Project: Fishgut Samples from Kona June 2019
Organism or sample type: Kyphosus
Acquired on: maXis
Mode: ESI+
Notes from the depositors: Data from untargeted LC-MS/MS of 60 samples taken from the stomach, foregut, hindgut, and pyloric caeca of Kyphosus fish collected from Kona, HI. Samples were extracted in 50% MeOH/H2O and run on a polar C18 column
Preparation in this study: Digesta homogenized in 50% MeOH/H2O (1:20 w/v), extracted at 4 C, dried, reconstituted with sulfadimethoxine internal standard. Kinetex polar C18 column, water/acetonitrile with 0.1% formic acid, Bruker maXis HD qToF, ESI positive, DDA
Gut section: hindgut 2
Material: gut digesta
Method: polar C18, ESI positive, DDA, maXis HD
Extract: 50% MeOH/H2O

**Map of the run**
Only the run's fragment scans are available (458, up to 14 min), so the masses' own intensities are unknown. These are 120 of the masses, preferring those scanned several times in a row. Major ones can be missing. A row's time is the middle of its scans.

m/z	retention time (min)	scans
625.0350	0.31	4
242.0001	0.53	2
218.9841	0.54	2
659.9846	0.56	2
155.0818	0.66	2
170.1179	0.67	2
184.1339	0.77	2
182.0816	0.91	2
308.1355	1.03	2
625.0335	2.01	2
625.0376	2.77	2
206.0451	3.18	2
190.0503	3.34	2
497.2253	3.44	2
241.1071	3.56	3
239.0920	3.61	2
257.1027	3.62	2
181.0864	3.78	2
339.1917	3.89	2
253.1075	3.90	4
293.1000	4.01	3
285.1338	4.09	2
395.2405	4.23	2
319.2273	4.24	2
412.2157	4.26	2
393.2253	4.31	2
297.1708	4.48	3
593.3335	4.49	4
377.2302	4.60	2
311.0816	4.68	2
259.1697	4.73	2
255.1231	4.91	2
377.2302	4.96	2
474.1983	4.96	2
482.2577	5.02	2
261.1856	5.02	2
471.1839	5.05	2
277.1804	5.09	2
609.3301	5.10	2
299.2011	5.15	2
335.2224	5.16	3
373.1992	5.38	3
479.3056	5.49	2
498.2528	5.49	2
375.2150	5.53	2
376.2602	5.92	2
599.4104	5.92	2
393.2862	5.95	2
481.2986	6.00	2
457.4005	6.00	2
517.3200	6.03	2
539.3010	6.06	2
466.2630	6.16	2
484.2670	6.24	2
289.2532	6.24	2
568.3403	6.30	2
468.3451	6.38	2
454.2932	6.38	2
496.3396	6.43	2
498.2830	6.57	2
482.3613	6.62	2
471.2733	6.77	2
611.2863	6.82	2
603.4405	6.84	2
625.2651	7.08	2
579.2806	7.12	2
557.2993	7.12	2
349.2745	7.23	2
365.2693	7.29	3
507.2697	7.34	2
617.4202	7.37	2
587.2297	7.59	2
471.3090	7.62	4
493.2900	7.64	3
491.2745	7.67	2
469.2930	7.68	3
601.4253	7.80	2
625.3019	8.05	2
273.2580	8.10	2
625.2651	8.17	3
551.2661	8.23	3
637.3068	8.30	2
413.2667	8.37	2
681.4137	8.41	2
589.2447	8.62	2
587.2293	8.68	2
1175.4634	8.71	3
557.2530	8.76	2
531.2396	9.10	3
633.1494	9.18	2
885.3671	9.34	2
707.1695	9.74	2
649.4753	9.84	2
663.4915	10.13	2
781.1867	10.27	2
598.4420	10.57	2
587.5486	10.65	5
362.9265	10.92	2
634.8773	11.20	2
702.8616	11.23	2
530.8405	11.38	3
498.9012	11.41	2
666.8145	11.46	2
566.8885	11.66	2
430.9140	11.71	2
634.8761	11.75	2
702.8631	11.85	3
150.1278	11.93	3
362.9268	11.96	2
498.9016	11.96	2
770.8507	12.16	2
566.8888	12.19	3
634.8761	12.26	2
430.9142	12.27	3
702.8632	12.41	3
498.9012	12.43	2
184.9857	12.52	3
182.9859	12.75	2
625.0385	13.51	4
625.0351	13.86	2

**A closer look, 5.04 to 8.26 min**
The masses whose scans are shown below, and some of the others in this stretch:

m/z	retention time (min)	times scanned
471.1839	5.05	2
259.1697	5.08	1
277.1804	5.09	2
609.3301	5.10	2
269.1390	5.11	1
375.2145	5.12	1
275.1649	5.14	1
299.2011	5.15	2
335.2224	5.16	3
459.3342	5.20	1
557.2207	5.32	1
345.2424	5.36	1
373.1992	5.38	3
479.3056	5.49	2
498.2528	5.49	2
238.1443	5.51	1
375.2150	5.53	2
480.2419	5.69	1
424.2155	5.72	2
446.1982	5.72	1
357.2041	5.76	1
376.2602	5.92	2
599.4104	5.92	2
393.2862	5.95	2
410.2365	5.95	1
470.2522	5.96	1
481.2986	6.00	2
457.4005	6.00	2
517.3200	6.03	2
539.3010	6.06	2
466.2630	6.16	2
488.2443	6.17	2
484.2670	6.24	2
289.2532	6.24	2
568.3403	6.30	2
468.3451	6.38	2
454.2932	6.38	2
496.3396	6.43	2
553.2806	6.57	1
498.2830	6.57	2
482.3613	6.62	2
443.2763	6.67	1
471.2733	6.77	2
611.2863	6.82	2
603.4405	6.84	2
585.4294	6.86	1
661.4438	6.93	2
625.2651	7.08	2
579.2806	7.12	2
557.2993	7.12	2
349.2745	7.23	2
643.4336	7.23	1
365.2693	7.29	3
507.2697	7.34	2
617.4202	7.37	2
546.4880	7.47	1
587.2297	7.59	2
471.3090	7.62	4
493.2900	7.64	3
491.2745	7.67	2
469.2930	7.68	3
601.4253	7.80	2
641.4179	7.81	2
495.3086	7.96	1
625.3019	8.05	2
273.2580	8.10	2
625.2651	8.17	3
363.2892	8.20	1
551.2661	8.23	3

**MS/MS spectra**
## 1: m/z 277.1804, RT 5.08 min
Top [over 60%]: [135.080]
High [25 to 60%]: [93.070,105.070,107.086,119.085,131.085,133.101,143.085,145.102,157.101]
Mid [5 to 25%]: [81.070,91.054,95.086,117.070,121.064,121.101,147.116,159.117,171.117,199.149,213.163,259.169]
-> Ion formula C17H25O3+; adduct and structure open. (p = 1.00).
Annotated peaks: 81.070 C6H9+; 91.054 C7H7+; 93.070 C7H9+; 95.086 C7H11+; 105.070 C8H9+; 107.086 C8H11+; 117.070 C9H9+; 119.085 C9H11+; 121.064 C8H9O+; 121.101 C9H13+; 131.085 C10H11+; 133.101 C10H13+; 135.080 C9H11O+; 143.085 C11H11+; 145.102 C11H13+; 147.116 C11H15+; 157.101 C12H13+; 159.117 C12H15+; 171.117 C13H15+; 199.149 C15H19+; 213.163 C16H21+; 259.169 C17H23O2+

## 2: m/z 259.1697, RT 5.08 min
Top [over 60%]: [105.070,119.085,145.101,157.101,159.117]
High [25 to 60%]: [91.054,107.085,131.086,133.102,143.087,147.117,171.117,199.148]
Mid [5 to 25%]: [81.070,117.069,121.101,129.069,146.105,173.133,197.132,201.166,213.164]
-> Ion formula C17H23O2+; adduct and structure open. (p = 1.00).
Annotated peaks: 81.070 C6H9+; 91.054 C7H7+; 105.070 C8H9+; 107.085 C8H11+; 117.069 C9H9+; 119.085 C9H11+; 121.101 C9H13+; 129.069 C10H9+; 131.086 C10H11+; 133.102 C10H13+; 145.101 C11H13+; 147.117 C11H15+; 157.101 C12H13+; 159.117 C12H15+; 171.117 C13H15+; 173.133 C13H17+; 197.132 C15H17+; 199.148 C15H19+; 213.164 C16H21+

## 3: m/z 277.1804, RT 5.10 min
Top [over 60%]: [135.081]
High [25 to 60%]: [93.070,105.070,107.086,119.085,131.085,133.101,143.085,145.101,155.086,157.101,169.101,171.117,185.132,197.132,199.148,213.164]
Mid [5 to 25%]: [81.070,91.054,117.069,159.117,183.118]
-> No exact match. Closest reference: 17alpha-hydroxyprogesterone, CC(=O)C1(O)CCC2C3CC=C4CC(=O)CCC4(C)C3CCC21C ([M+H]+ 331.2268), shifted by -54.0470 (-C4H6). Formula C17H24O3, [M+H]+. Treat the relationship as a lead only.
Annotated peaks: 91.054 C7H7+; 93.070 C7H9+; 105.070 C8H9+; 107.086 C8H11+; 117.069 C9H9+; 119.085 C9H11+; 131.085 C10H11+; 133.101 C10H13+; 135.081 C9H11O+; 143.085 C11H11+; 145.101 C11H13+; 157.101 C12H13+; 159.117 C12H15+; 171.117 C13H15+; 183.118 C14H15+; 185.132 C14H17+; 197.132 C15H17+; 199.148 C15H19+; 213.164 C16H21+

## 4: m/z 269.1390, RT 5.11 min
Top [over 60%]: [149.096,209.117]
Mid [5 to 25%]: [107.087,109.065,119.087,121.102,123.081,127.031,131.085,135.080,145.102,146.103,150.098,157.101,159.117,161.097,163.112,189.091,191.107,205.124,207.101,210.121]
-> Ion C14H21O5+, likely [M+H]+ of C14H20O5; structure open. (p = 0.95).
Annotated peaks: 107.087 C8H11+; 109.065 C7H9O+; 121.102 C9H13+; 123.081 C8H11O+; 131.085 C10H11+; 135.080 C9H11O+; 145.102 C11H13+; 149.096 C10H13O+; 157.101 C12H13+; 159.117 C12H15+; 161.097 C11H13O+; 163.112 C11H15O+; 189.091 C12H13O2+; 191.107 C12H15O2+; 207.101 C12H15O3+; 209.117 C12H17O3+
Candidates for C14H20O5 [M+H]+, with the chance of each: 3,4-dimethyl-5-carboxyethyl-2-furanpentanoic acid, Cc1c(CCCCC(=O)O)oc(CCC(=O)O)c1C, p=38%; CC(=O)C1CCC(C)C2CCC3(C)OOC12C(=O)O3, p=10%; 2-[2-(carboxymethyl)-5-hydroxy-2-adamantyl]acetic acid, O=C(O)CC1(CC(=O)O)C2CC3CC1CC(O)(C3)C2, p=5%; CC1CCC2CC(=O)OC3OC4(C)CCC1C23OO4, p=4%; none of these, p=43%

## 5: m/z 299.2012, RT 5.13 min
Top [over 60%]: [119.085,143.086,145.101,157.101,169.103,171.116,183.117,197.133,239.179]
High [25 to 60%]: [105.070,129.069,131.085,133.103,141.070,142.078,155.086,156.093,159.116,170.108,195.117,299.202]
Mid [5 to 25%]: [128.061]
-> Ion formula C20H27O2+; adduct and structure open. (p = 1.00).
Annotated peaks: 105.070 C8H9+; 119.085 C9H11+; 128.061 C10H8+•; 131.085 C10H11+; 141.070 C11H9+; 142.078 C11H10+•; 143.086 C11H11+; 145.101 C11H13+; 155.086 C12H11+; 156.093 C12H12+•; 157.101 C12H13+; 171.116 C13H15+; 183.117 C14H15+; 195.117 C15H15+; 197.133 C15H17+; 239.179 C18H23+; 299.202 precursor

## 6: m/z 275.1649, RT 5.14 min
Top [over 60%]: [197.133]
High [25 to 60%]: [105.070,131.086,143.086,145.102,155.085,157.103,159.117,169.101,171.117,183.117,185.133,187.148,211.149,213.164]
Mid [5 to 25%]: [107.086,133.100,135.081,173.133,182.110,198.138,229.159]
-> Ion formula C17H23O3+; adduct and structure open. (p = 0.99).
Annotated peaks: 105.070 C8H9+; 107.086 C8H11+; 131.086 C10H11+; 133.100 C10H13+; 135.081 C9H11O+; 143.086 C11H11+; 145.102 C11H13+; 155.085 C12H11+; 159.117 C12H15+; 169.101 C13H13+; 171.117 C13H15+; 173.133 C13H17+; 182.110 C14H14+•; 183.117 C14H15+; 185.133 C14H17+; 187.148 C14H19+; 197.133 C15H17+; 211.149 C16H19+; 213.164 C16H21+; 229.159 C16H21O+

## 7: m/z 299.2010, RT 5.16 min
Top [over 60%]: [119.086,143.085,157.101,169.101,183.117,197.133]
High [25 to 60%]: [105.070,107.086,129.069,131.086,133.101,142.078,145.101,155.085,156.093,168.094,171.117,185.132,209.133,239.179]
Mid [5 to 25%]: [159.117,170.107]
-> Ion formula C20H27O2+; adduct and structure open. (p = 1.00).
Annotated peaks: 105.070 C8H9+; 107.086 C8H11+; 119.086 C9H11+; 131.086 C10H11+; 133.101 C10H13+; 142.078 C11H10+•; 143.085 C11H11+; 145.101 C11H13+; 155.085 C12H11+; 156.093 C12H12+•; 157.101 C12H13+; 159.117 C12H15+; 168.094 C13H12+•; 169.101 C13H13+; 171.117 C13H15+; 183.117 C14H15+; 197.133 C15H17+; 209.133 C16H17+; 239.179 C18H23+

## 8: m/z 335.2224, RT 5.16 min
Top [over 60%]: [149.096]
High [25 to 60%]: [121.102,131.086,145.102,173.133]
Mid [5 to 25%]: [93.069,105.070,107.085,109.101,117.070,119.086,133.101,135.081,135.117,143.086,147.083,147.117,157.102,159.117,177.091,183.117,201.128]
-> Ion C20H31O4+, likely [M+H]+ of C20H30O4; structure open. (p = 0.74).
Annotated peaks: 93.069 C7H9+; 105.070 C8H9+; 107.085 C8H11+; 109.101 C8H13+; 117.070 C9H9+; 119.086 C9H11+; 121.102 C9H13+; 131.086 C10H11+; 133.101 C10H13+; 135.081 C9H11O+; 135.117 C10H15+; 143.086 C11H11+; 145.102 C11H13+; 147.117 C11H15+; 149.096 C10H13O+; 157.102 C12H13+; 159.117 C12H15+; 173.133 C13H17+; 177.091 C11H13O2+; 183.117 C14H15+; 201.128 C14H17O+

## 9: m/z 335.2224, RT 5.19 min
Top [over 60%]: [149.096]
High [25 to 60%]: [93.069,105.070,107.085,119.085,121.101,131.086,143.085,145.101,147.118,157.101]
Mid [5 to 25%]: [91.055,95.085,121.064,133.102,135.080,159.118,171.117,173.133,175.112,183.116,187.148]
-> Ion C20H31O4+, likely [M+H]+ of C20H30O4; structure open. (p = 0.72).
Annotated peaks: 91.055 C7H7+; 93.069 C7H9+; 95.085 C7H11+; 105.070 C8H9+; 107.085 C8H11+; 119.085 C9H11+; 121.064 C8H9O+; 121.101 C9H13+; 131.086 C10H11+; 133.102 C10H13+; 135.080 C9H11O+; 143.085 C11H11+; 145.101 C11H13+; 147.118 C11H15+; 149.096 C10H13O+; 157.101 C12H13+; 159.118 C12H15+; 171.117 C13H15+; 173.133 C13H17+; 175.112 C12H15O+; 187.148 C14H19+

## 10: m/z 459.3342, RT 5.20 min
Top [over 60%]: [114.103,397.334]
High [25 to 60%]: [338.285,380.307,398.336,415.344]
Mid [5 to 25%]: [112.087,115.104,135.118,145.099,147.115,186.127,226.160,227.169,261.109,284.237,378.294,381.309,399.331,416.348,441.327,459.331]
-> Tentative composition C26H43N4O3+. (p = 0.60).
Annotated peaks: 112.087 C5H10N3+; 114.103 C5H12N3+; 226.160 C16H20N+; 284.237 C20H30N+; 338.285 C24H36N+; 380.307 C25H38N3+; 397.334 C25H41N4+; 415.344 C25H43N4O+; 459.331 precursor

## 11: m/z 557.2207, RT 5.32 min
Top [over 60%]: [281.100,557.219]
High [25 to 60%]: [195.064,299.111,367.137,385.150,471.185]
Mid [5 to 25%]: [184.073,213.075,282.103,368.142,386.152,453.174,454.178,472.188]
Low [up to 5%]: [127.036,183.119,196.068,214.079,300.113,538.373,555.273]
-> [M+Na]+ of C24H38O13, probably CC(O)CC(=O)OC(C)CC(=O)OC(C)CC(=O)OC(C)CC(=O)OC(C)CC(=O)OC(C)CC(=O)O. (p = 0.78). Likely class: Carboxylic acids and derivatives.
Annotated peaks: 195.064 C8H12NaO4+; 281.100 C12H18NaO6+; 299.111 C12H20NaO7+; 367.137 C16H24NaO8+; 385.150 C18H25O9+; 453.174 C20H30NaO10+; 557.219 precursor
Candidates for C24H38O13 [M+Na]+, with the chance of each: CC(O)CC(=O)OC(C)CC(=O)OC(C)CC(=O)OC(C)CC(=O)OC(C)CC(=O)OC(C)CC(=O)O, p=78%; none of these, p=22%

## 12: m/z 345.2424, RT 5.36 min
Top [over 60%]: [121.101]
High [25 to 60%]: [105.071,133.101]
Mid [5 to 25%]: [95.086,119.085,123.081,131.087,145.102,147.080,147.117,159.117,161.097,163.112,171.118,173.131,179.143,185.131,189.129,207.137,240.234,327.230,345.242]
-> Ion formula C22H33O3+; adduct and structure open. (p = 0.99).
Annotated peaks: 95.086 C7H11+; 119.085 C9H11+; 121.101 C9H13+; 123.081 C8H11O+; 133.101 C10H13+; 145.102 C11H13+; 147.117 C11H15+; 159.117 C12H15+; 161.097 C11H13O+; 163.112 C11H15O+; 171.118 C13H15+; 179.143 C12H19O+; 189.129 C13H17O+; 345.242 precursor

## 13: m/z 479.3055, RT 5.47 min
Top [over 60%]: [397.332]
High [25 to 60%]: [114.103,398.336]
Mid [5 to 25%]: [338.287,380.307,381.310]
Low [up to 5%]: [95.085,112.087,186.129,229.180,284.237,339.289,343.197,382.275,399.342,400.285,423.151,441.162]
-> Precursor loses C2H8NO4P to 338.287. By mass alone: 114.103 C5H12N3+. No confident formula. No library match.

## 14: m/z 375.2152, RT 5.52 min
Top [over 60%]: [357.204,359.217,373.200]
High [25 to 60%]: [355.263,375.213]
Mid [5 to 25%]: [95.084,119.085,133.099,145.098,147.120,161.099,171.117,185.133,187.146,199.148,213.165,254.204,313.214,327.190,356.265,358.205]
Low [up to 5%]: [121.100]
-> Ion C20H32NaO5+, likely [M+Na]+ of C20H32O5; structure open.

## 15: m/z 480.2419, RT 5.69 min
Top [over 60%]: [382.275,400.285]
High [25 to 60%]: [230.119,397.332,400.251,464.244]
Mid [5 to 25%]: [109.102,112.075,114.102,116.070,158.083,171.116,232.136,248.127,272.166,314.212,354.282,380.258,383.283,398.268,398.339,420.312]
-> Precursor loses SO3 to 400.285. By mass alone: 116.070 C5H10NO2+, 114.102 C5H12N3+, 109.102 C8H13+. No confident formula. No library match.

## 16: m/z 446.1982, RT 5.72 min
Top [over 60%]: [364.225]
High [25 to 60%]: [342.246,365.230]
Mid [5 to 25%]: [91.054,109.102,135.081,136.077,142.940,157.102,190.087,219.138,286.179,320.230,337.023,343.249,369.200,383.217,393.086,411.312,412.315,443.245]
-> By mass alone: 157.102 C12H13+, 136.077 C8H10NO+, 135.081 C9H11O+, 109.102 C8H13+. No confident formula. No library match.

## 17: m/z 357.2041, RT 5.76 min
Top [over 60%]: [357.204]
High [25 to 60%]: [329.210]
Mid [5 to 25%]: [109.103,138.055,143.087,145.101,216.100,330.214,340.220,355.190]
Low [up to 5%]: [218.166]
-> Precursor loses CO to 329.210. By mass alone: 145.101 C11H13+. No confident formula. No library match.

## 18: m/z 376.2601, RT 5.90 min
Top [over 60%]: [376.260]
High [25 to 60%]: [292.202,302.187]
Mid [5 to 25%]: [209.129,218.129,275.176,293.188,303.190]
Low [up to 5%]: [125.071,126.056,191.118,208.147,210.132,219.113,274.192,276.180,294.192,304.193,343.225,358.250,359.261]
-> Ion formula C21H34N3O3+; adduct and structure open. (p = 0.94). Likely class: Benzene and substituted derivatives.
Annotated peaks: 125.071 C6H9N2O+; 126.056 C6H8NO2+; 209.129 C11H17N2O2+; 218.129 C12H16N3O+; 219.113 C12H15N2O2+; 274.192 C16H24N3O+; 275.176 C16H23N2O2+; 292.202 C16H26N3O2+; 293.188 C16H25N2O3+; 302.187 C17H24N3O2+; 358.250 C21H32N3O2+; 376.260 precursor

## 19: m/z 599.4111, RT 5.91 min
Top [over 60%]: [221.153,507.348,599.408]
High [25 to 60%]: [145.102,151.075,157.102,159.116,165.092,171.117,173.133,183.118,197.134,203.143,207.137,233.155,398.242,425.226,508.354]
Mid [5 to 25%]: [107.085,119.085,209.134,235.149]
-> Ion formula C40H55O4+; adduct and structure open. (p = 0.95). Likely class: Prenol lipids.
Annotated peaks: 107.085 C8H11+; 119.085 C9H11+; 145.102 C11H13+; 151.075 C9H11O2+; 157.102 C12H13+; 165.092 C10H13O2+; 171.117 C13H15+; 173.133 C13H17+; 183.118 C14H15+; 197.134 C15H17+; 203.143 C14H19O+; 221.153 C14H21O2+; 233.155 C15H21O2+; 235.149 C18H19+; 507.348 C33H47O4+; 599.408 precursor

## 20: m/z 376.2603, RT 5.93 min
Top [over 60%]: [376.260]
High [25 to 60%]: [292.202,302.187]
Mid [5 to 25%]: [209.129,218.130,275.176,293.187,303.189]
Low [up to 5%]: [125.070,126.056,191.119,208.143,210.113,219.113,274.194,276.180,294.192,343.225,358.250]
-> Ion formula C21H34N3O3+; adduct and structure open. (p = 0.94). Likely class: Benzene and substituted derivatives.
Annotated peaks: 126.056 C6H8NO2+; 209.129 C11H17N2O2+; 210.113 C11H16NO3+; 218.130 C12H16N3O+; 219.113 C12H15N2O2+; 275.176 C16H23N2O2+; 292.202 C16H26N3O2+; 293.187 C16H25N2O3+; 302.187 C17H24N3O2+; 358.250 C21H32N3O2+; 376.260 precursor

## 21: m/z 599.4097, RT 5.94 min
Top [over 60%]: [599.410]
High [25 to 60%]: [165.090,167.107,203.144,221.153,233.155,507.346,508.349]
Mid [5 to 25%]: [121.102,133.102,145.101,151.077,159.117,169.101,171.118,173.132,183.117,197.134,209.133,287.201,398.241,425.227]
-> Ion formula C40H55O4+; adduct and structure open. (p = 0.96). Likely class: Prenol lipids.
Annotated peaks: 121.102 C9H13+; 145.101 C11H13+; 159.117 C12H15+; 167.107 C10H15O2+; 169.101 C13H13+; 171.118 C13H15+; 183.117 C14H15+; 203.144 C14H19O+; 209.133 C16H17+; 221.153 C14H21O2+; 233.155 C15H21O2+; 287.201 C19H27O2+; 507.346 C33H47O4+; 599.410 precursor

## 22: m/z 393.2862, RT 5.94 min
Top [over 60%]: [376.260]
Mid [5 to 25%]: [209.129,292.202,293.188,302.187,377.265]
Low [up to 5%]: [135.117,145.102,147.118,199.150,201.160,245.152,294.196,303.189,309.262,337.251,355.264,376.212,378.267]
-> [M+NH4]+ of C21H33N3O3; best candidate, uncertain: CC(C)(C)C(=O)Nc1cc(NC(=O)C(C)(C)C)cc(NC(=O)C(C)(C)C)c1. (p = 0.66). Likely class: Benzene and substituted derivatives.
Annotated peaks: 209.129 C11H17N2O2+; 292.202 C16H26N3O2+; 293.188 C16H25N2O3+; 302.187 C19H26O3+•; 376.260 C21H34N3O3+
Candidates for C21H33N3O3 [M+NH4]+, with the chance of each: CC(C)(C)C(=O)Nc1cc(NC(=O)C(C)(C)C)cc(NC(=O)C(C)(C)C)c1, p=66%; N-[3,5-bis(2-methylbutanoylamino)phenyl]-2-methylbutanamide, CCC(C)C(=O)Nc1cc(NC(=O)C(C)CC)cc(NC(=O)C(C)CC)c1, p=5%; none of these, p=29%

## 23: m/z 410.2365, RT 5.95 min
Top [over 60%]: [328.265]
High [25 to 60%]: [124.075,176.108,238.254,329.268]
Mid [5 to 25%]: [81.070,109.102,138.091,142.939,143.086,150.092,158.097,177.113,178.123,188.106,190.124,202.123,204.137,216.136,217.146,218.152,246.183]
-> Tentative composition C22H36NO4S+. (p = 0.80).
Annotated peaks: 81.070 C6H9+; 109.102 C8H13+; 124.075 C7H10NO+; 138.091 C8H12NO+; 143.086 C11H11+; 150.092 C9H12NO+; 158.097 C11H12N+; 176.108 C11H14NO+; 178.123 C11H16NO+; 188.106 C12H14NO+; 190.124 C12H16NO+; 202.123 C13H16NO+; 217.146 C14H19NO+•; 238.254 C16H32N+; 328.265 C22H34NO+

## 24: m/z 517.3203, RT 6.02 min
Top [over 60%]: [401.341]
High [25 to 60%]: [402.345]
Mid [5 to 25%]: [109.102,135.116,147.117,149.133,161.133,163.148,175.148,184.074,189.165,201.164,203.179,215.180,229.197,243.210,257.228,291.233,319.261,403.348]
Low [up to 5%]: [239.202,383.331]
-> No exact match. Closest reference: CARP toxin, CC(CCCC(CO)COS(=O)(=O)O)C1CCC2C3C(O)CC4CC(O)CCC4(C)C3CC(O)C12C ([M+H-H2O]+ 515.3037), shifted by +2.0157 (+H2). Ion formula C27H49O7S+. Likely change: two more hydrogens (a reduced form). The scaffold is a hypothesis.
Annotated peaks: 109.102 C8H13+; 135.116 C10H15+; 147.117 C11H15+; 149.133 C11H17+; 161.133 C12H17+; 163.148 C12H19+; 175.148 C13H19+; 189.165 C14H21+; 201.164 C15H21+; 203.179 C15H23+; 215.180 C16H23+; 229.197 C17H25+; 239.202 C15H27O2+; 257.228 C19H29+; 291.233 C19H31O2+

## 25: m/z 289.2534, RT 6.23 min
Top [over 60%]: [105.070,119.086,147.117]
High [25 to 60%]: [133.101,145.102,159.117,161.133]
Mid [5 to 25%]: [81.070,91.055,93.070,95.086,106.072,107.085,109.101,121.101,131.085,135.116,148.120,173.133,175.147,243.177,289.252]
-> Ion formula C20H33O+; adduct and structure open. (p = 1.00). Likely class: Prenol lipids.
Annotated peaks: 81.070 C6H9+; 91.055 C7H7+; 93.070 C7H9+; 95.086 C7H11+; 105.070 C8H9+; 107.085 C8H11+; 109.101 C8H13+; 119.086 C9H11+; 121.101 C9H13+; 131.085 C10H11+; 133.101 C10H13+; 135.116 C10H15+; 145.102 C11H13+; 147.117 C11H15+; 159.117 C12H15+; 161.133 C12H17+; 173.133 C13H17+; 289.252 precursor
Candidates for C20H32O [M+H]+, with the chance of each: Ethylestrenol, CCC1(O)CCC2C3CCC4=CCCCC4C3CCC21C, p=11%; none of these, p=89%

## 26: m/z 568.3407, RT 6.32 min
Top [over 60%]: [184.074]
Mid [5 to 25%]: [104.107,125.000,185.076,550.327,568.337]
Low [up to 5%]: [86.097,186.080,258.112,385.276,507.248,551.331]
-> Fragments are those of a lysophosphatidylcholine. Mass fits LPC 22:6, C30H50NO7P, as [M+H]+.
Annotated peaks: 104.107 C5H14NO+; 125.000 C2H6O4P+; 184.074 C5H15NO4P+; 385.276 C25H37O3+; 568.337 precursor

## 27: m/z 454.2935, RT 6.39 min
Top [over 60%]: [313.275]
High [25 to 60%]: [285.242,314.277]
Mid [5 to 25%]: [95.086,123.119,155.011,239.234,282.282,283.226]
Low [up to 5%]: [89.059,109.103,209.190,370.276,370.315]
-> Lipid: LPE 16:0 (C21H44NO7P, [M+H]+).
Annotated peaks: 95.086 C7H11+; 155.011 C3H8O5P+; 209.190 C14H25O+; 283.226 C17H31O3+; 285.242 C17H33O3+; 313.275 C19H37O3+

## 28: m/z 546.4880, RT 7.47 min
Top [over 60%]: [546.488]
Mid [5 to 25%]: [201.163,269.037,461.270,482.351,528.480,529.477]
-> Tentative composition C35H64NO3+.

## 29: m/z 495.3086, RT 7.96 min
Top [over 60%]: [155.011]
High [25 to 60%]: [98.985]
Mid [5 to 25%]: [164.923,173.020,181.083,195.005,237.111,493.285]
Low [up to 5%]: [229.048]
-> Ion C24H48O8P+, likely [M+H]+ of C24H47O8P; structure open. (p = 0.95). Likely class: Glycerophospholipids.
Annotated peaks: 98.985 H4O4P+; 155.011 C3H8O5P+; 195.005 C5H8O6P+; 229.048 C6H14O7P+; 237.111 C13H17O4+

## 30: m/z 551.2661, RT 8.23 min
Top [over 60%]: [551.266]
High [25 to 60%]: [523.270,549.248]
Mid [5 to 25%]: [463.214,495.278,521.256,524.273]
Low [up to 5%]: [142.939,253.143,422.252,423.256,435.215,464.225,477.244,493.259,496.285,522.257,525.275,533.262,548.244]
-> Precursor loses CO to 523.270, CH2O to 521.256. No confident formula. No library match.

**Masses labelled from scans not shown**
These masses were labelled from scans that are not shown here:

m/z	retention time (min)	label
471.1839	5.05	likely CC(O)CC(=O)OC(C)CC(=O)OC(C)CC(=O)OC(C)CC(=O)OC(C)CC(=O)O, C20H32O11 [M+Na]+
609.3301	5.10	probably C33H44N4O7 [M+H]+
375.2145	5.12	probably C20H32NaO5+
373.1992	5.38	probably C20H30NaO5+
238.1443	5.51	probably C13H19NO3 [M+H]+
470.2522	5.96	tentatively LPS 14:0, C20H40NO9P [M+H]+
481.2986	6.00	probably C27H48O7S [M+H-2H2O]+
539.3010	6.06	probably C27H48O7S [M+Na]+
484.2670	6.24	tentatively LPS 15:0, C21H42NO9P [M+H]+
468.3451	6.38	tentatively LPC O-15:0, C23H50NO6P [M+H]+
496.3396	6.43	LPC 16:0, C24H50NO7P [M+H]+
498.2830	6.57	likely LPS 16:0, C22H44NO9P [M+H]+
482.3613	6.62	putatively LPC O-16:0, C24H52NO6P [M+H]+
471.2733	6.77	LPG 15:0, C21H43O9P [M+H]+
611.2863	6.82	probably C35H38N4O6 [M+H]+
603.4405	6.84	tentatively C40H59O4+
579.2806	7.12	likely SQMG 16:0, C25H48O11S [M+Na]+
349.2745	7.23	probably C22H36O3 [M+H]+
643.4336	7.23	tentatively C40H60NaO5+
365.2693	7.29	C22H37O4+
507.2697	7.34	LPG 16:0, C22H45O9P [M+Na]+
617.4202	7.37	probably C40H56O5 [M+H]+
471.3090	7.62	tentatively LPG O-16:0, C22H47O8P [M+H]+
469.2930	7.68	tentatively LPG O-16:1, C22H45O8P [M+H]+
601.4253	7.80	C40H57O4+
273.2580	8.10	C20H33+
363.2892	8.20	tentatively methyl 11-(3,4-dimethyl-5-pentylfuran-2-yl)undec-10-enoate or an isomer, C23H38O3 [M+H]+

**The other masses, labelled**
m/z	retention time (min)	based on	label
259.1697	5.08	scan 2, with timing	probably [M+H-H2O]+ of the molecule that gives 277.1804 (C17H24O3)
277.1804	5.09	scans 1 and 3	probably C17H24O3 [M+H]+
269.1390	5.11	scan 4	probably C14H20O5 [M+H]+
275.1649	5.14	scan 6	C17H23O3+
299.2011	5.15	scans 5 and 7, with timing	probably [M+H-2H2O]+ of the molecule that gives 335.2224 (C20H30O4)
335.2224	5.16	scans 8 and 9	probably C20H30O4 [M+H]+
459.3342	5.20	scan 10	tentatively C26H43N4O3+
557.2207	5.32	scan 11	likely CC(O)CC(=O)OC(C)CC(=O)OC(C)CC(=O)OC(C)CC(=O)OC(C)CC(=O)OC(C)CC(=O)O, C24H38O13 [M+Na]+, usually a lab contaminant
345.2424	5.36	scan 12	C22H33O3+
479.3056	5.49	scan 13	unlabelled
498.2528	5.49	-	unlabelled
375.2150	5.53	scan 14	probably C20H32O5 [M+Na]+
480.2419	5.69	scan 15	unlabelled
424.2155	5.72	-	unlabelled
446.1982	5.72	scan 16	unlabelled
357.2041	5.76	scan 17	unlabelled
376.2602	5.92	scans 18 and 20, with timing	probably [M+H]+ of the molecule that gives 393.2862 (C21H33N3O3), usually a lab contaminant
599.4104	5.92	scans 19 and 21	C40H55O4+
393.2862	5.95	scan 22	tentatively CC(C)(C)C(=O)Nc1cc(NC(=O)C(C)(C)C)cc(NC(=O)C(C)(C)C)c1, C21H33N3O3 [M+NH4]+, usually a lab contaminant
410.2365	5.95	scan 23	tentatively C22H36NO4S+
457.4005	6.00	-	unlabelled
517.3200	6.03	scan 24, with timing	probably [M+H]+ of the molecule that gives 539.3010 (C27H48O7S)
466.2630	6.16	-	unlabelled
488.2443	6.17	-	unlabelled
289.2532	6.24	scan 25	C20H33O+
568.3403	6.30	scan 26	LPC 22:6, C30H50NO7P [M+H]+
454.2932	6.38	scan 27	LPE 16:0, C21H44NO7P [M+H]+
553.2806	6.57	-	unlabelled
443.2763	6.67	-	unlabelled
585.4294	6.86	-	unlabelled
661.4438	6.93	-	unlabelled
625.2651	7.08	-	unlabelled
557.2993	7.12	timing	probably [M+H]+ of the molecule that gives 579.2806 (likely SQMG 16:0)
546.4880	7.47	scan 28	tentatively C35H64NO3+
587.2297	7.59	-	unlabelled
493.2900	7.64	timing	probably [M+Na]+ of the molecule that gives 471.3090 (tentatively LPG O-16:0)
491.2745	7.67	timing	probably [M+Na]+ of the molecule that gives 469.2930 (tentatively LPG O-16:1)
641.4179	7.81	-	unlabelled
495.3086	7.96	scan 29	probably C24H47O8P [M+H]+
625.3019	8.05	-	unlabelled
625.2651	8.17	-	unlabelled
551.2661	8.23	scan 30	unlabelled

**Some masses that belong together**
- At 5.09 min, 2 masses probably come from one molecule, C17H24O3: 277.1804 [M+H]+ and 259.1697 [M+H-H2O]+.
- At 5.16 min, 2 masses probably come from one molecule, C20H30O4: 335.2224 [M+H]+ and 299.2011 [M+H-2H2O]+.
- At 5.95 min, 2 masses probably come from one molecule, tentatively CC(C)(C)C(=O)Nc1cc(NC(=O)C(C)(C)C)cc(NC(=O)C(C)(C)C)c1 (C21H33N3O3), usually a lab contaminant: 393.2862 [M+NH4]+ and 376.2602 [M+H]+.
- At 6.06 min, 2 masses probably come from one molecule, C27H48O7S: 539.3010 [M+Na]+ and 517.3200 [M+H]+.
- At 7.12 min, 2 masses probably come from one molecule, likely SQMG 16:0 (C25H48O11S): 579.2806 [M+Na]+ and 557.2993 [M+H]+.
- At 7.62 min, 2 masses probably come from one molecule, tentatively LPG O-16:0 (C22H47O8P): 471.3090 [M+H]+ and 493.2900 [M+Na]+.
- At 7.68 min, 2 masses probably come from one molecule, tentatively LPG O-16:1 (C22H45O8P): 469.2930 [M+H]+ and 491.2745 [M+Na]+.